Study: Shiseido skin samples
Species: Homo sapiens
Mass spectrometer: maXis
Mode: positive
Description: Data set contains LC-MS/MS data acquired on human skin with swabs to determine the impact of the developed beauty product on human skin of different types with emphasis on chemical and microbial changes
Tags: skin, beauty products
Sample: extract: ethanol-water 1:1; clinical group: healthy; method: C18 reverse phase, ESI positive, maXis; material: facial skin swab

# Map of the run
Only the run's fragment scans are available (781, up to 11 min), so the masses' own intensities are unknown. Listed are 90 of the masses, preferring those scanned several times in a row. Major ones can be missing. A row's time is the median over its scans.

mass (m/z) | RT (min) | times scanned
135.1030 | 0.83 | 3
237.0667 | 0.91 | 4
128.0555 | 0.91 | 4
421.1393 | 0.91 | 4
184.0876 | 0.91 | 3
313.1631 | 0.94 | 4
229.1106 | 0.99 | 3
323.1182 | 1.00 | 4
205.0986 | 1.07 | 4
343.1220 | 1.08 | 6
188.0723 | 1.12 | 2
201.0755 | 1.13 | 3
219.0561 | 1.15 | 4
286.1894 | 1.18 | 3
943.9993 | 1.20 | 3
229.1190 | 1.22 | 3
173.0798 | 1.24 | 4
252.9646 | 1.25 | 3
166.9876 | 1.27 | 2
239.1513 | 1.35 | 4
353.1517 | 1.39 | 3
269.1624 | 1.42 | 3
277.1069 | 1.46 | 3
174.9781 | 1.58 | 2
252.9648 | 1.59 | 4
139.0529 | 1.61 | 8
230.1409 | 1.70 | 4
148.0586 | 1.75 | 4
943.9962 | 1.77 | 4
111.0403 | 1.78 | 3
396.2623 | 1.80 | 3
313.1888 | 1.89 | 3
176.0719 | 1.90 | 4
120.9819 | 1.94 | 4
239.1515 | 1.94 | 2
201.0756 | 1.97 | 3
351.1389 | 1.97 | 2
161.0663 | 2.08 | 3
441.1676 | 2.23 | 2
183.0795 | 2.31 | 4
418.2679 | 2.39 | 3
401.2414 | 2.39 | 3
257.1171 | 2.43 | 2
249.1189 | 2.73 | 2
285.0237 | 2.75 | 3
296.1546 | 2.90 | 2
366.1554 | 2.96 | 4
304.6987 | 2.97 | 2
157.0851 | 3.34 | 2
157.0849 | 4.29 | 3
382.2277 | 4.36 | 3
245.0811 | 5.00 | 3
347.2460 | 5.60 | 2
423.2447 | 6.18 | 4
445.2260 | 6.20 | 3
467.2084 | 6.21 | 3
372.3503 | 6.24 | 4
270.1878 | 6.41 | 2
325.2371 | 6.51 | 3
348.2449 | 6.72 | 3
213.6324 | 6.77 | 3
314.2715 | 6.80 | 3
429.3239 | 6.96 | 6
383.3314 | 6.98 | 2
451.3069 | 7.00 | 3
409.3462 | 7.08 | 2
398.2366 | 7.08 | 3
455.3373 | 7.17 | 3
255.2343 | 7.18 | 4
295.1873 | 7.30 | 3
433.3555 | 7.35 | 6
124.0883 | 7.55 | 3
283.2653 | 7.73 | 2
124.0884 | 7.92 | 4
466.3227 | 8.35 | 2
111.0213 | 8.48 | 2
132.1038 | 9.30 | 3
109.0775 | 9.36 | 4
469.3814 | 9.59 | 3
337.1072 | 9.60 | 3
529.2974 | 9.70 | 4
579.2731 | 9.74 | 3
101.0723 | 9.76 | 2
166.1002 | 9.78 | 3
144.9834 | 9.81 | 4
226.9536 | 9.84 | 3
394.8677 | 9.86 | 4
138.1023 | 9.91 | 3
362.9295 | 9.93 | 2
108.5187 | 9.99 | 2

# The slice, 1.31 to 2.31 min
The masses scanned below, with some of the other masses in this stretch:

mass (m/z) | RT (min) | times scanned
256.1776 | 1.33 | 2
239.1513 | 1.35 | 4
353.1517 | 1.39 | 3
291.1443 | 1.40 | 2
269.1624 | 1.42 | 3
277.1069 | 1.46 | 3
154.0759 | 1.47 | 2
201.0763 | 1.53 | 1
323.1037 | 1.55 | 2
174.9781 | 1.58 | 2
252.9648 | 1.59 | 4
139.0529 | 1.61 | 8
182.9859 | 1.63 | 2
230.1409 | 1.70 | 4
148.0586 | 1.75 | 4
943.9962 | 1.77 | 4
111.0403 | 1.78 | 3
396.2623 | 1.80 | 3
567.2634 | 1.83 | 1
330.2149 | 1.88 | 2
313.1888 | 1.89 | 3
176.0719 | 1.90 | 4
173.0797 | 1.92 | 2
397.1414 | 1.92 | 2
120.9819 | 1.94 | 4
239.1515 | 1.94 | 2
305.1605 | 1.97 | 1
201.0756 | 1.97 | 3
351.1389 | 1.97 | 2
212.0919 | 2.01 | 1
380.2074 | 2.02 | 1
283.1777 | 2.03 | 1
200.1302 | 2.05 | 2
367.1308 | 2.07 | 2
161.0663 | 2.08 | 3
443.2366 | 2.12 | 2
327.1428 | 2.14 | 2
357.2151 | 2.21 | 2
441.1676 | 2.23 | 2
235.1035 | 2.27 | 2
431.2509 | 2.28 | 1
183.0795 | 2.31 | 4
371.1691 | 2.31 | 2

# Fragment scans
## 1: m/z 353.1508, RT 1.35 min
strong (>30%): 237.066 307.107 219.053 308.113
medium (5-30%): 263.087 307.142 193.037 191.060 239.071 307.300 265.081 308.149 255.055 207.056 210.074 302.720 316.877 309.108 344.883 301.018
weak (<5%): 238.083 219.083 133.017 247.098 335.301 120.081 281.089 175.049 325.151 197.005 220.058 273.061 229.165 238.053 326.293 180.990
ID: Tentative composition C20H21N2O4+.
Assigned peaks: 120.081 = C8H10N+; 175.049 = C9H7N2O2+; 191.060 = C13H7N2+; 207.056 = C13H7N2O+; 219.083 = C16H11O+; 237.066 = C14H9N2O2+; 239.071 = C15H11O3+; 247.098 = C14H15O4+; 307.107 = C18H15N2O3+; 307.142 = C19H19N2O2+

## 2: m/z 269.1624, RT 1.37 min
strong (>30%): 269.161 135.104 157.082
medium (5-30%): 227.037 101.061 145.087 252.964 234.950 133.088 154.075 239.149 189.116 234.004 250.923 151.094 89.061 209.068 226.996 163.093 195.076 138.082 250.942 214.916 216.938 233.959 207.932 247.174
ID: Tentative composition C11H25O7+. A better scan would help confirm this. Much of the strong signal is not assigned to this ion.

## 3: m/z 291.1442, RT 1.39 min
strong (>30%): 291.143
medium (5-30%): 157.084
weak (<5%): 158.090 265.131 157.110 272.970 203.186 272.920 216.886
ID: Likely formula C11H24O7 ([M+Na]+, ion C11H24NaO7+). Another ion of the same compound would help confirm this.
Assigned peaks: 157.084 = C6H14NaO3+; 291.143 = C11H24NaO7+ (precursor)

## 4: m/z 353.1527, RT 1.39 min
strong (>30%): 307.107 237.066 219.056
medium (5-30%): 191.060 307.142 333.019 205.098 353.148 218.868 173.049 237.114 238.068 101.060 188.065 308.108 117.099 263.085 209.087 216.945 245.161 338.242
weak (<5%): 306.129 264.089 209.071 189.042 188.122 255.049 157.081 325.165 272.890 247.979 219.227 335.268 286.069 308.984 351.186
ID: Tentative composition C20H21N2O4+. A better scan would help confirm this.
Assigned peaks: 101.060 = C5H9O2+; 191.060 = C13H7N2+; 205.098 = C11H13N2O2+; 209.071 = C13H9N2O+; 237.066 = C14H9N2O2+; 237.114 = C13H17O4+; 307.107 = C18H15N2O3+; 307.142 = C19H19N2O2+; 353.148 = C20H21N2O4+ (precursor)

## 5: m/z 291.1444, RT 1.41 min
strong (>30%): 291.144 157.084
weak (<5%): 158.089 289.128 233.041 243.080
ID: Likely formula C11H24O7 ([M+Na]+, ion C11H24NaO7+). Another ion of the same compound would help confirm this.
Assigned peaks: 157.084 = C6H14NaO3+; 291.144 = C11H24NaO7+ (precursor)

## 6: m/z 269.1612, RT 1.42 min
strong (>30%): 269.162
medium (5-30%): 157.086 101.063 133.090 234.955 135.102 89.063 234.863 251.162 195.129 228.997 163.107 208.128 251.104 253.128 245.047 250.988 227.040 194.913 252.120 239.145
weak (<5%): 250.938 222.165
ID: Appears at about the same time as scan 3, and together they fit one molecule, C11H24O7, as [M+Na]+ there and [M+H]+ here. The ion is then C11H25O7+.

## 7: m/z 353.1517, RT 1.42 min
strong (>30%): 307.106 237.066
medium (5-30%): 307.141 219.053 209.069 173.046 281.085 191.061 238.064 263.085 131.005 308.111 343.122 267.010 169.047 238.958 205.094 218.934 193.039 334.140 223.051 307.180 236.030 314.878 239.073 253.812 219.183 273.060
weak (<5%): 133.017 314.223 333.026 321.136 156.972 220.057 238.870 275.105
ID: Tentative composition C20H21N2O4+. A better scan would help confirm this.
Assigned peaks: 191.061 = C13H7N2+; 223.051 = C13H7N2O2+; 237.066 = C14H9N2O2+; 263.085 = C16H11N2O2+; 307.106 = C18H15N2O3+; 307.141 = C19H19N2O2+

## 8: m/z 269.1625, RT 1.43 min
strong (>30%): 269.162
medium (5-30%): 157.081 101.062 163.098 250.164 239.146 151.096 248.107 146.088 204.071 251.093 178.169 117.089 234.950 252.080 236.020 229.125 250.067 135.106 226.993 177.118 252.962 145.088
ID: Comes out with scan 3, and the two masses fit one molecule, C11H24O7, as [M+Na]+ there and [M+H]+ here. The ion is then C11H25O7+.

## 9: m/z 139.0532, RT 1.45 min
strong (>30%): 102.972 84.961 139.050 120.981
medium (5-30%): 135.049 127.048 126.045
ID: Reads as inorganic or metal-containing ion.

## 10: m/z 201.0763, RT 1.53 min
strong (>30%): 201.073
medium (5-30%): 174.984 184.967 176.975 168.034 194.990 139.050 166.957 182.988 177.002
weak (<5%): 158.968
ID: Reads as inorganic or metal-containing ion. A better scan would help confirm this.

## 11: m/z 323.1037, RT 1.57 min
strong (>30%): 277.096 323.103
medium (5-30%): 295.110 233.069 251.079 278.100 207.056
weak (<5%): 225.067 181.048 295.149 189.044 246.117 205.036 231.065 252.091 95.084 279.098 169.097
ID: Likely formula C18H14N2O4 ([M+H]+, ion C18H15N2O4+). A better scan would help confirm this.
Chance of each structure for C18H14N2O4 [M+H]+: CC(C(=O)O)N1C(=O)c2ccccc2N2C(=O)c3ccccc3C21 (in silico): 12%; none of these: 88%
Assigned peaks: 207.056 = C13H7N2O+; 251.079 = C15H11N2O2+; 277.096 = C17H13N2O2+; 295.110 = C17H15N2O3+; 323.103 = C18H15N2O4+ (precursor)

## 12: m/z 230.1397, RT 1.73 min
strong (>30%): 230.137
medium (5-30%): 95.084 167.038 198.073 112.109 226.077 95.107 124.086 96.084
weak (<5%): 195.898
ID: Tentative composition C11H20NO4+. A better scan would help confirm this.

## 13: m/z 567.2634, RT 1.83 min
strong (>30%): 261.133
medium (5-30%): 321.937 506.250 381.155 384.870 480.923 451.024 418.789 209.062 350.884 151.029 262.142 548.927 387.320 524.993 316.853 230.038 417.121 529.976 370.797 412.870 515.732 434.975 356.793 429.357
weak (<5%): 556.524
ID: Candidate ion formulas, none certain: C29H45O7P2+, score 0.09.

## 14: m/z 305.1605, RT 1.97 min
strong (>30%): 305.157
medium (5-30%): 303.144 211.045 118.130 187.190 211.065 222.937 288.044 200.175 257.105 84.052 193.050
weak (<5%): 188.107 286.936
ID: Tentative composition C12H26NaO7+. Another ion of the same compound would help confirm this.

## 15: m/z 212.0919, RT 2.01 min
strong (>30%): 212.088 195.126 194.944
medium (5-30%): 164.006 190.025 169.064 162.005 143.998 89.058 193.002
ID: Tentative composition C8H15NNaO4+. Another ion of the same compound would help confirm this. Much of the strong signal is not assigned to this ion.

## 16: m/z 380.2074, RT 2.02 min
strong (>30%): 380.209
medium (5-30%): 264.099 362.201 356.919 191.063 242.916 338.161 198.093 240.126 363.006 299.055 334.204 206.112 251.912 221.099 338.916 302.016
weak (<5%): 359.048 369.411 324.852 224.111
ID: Precursor loses C3H6 to 338.161, CH2O2 to 334.204.

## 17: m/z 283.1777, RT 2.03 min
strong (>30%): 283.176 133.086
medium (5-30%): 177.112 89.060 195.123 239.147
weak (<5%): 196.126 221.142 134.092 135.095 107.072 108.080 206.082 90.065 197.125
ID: Level 3: C12H26O7 | [M+H]+ | Hexaethylene glycol or isomer | OCCOCCOCCOCCOCCOCCO. Belongs to Organic oxygen compounds / Organooxygen compounds.
Assigned peaks: 89.060 = C4H9O2+; 133.086 = C6H13O3+; 177.112 = C8H17O4+; 195.123 = C8H19O5+; 239.147 = C10H23O6+; 283.176 = C12H27O7+ (precursor)

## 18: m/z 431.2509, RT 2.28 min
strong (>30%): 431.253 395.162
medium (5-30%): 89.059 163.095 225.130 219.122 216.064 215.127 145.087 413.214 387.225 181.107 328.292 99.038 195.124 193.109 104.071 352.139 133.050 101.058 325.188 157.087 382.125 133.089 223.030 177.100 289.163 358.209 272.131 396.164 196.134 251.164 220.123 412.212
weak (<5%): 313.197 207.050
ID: Fragments with one fitting formula: 104.071 C4H10NO2+, 89.059 C4H9O2+.

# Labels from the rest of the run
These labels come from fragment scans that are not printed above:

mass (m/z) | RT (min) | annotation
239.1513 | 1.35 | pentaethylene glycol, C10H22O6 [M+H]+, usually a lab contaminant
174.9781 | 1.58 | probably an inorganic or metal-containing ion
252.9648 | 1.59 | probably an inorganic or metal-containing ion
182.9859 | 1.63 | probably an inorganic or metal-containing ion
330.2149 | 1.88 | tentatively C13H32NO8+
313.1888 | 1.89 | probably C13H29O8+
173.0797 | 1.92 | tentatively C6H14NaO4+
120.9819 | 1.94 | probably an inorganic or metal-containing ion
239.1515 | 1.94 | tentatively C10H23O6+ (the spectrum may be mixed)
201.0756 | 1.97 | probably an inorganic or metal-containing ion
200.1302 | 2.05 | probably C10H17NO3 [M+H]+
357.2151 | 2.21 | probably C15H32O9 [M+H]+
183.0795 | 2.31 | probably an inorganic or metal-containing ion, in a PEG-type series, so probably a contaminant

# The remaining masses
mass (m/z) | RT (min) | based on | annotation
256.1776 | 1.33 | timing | probably [M+NH4]+ of the molecule that gives 239.1513 (pentaethylene glycol), usually a lab contaminant
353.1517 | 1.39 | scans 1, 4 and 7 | tentatively C20H21N2O4+
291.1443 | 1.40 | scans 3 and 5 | probably C11H24O7 [M+Na]+
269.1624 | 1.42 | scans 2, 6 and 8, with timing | probably [M+H]+ of the molecule that gives 291.1443 (C11H24O7)
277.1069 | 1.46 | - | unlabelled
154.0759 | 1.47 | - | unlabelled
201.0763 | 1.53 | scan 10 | probably an inorganic or metal-containing ion
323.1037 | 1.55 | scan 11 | probably C18H14N2O4 [M+H]+
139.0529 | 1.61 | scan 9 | probably an inorganic or metal-containing ion
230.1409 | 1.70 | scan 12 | tentatively C11H20NO4+
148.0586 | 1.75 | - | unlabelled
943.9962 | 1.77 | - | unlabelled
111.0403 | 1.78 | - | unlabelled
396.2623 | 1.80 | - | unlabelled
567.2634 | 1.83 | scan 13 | unlabelled
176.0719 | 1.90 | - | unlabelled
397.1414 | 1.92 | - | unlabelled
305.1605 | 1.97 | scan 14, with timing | probably [M+Na]+ of the molecule that gives 283.1777 (tentatively Hexaethylene glycol or an isomer), usually a lab contaminant
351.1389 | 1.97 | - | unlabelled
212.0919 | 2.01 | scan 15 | tentatively C8H15NNaO4+ (the spectrum may be mixed)
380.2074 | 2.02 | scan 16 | unlabelled
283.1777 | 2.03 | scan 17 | tentatively Hexaethylene glycol or an isomer, C12H26O7 [M+H]+, usually a lab contaminant
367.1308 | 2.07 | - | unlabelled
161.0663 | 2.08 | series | likely a PEG-type polymer or detergent, one of a series with steps of C2H4O
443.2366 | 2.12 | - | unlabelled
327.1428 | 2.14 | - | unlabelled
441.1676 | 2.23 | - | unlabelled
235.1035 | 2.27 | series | likely a PEG-type polymer or detergent, one of a series with steps of C2H4O
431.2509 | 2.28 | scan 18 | unlabelled
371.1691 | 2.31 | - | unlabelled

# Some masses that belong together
- At 1.35 min, 2 masses probably come from one molecule, pentaethylene glycol (C10H22O6), usually a lab contaminant: 239.1513 [M+H]+ and 256.1776 [M+NH4]+.
- At 1.40 min, 2 masses probably come from one molecule, C11H24O7: 291.1443 [M+Na]+ and 269.1624 [M+H]+.
- At 2.03 min, 2 masses probably come from one molecule, tentatively Hexaethylene glycol or an isomer (C12H26O7), usually a lab contaminant: 283.1777 [M+H]+ and 305.1605 [M+Na]+.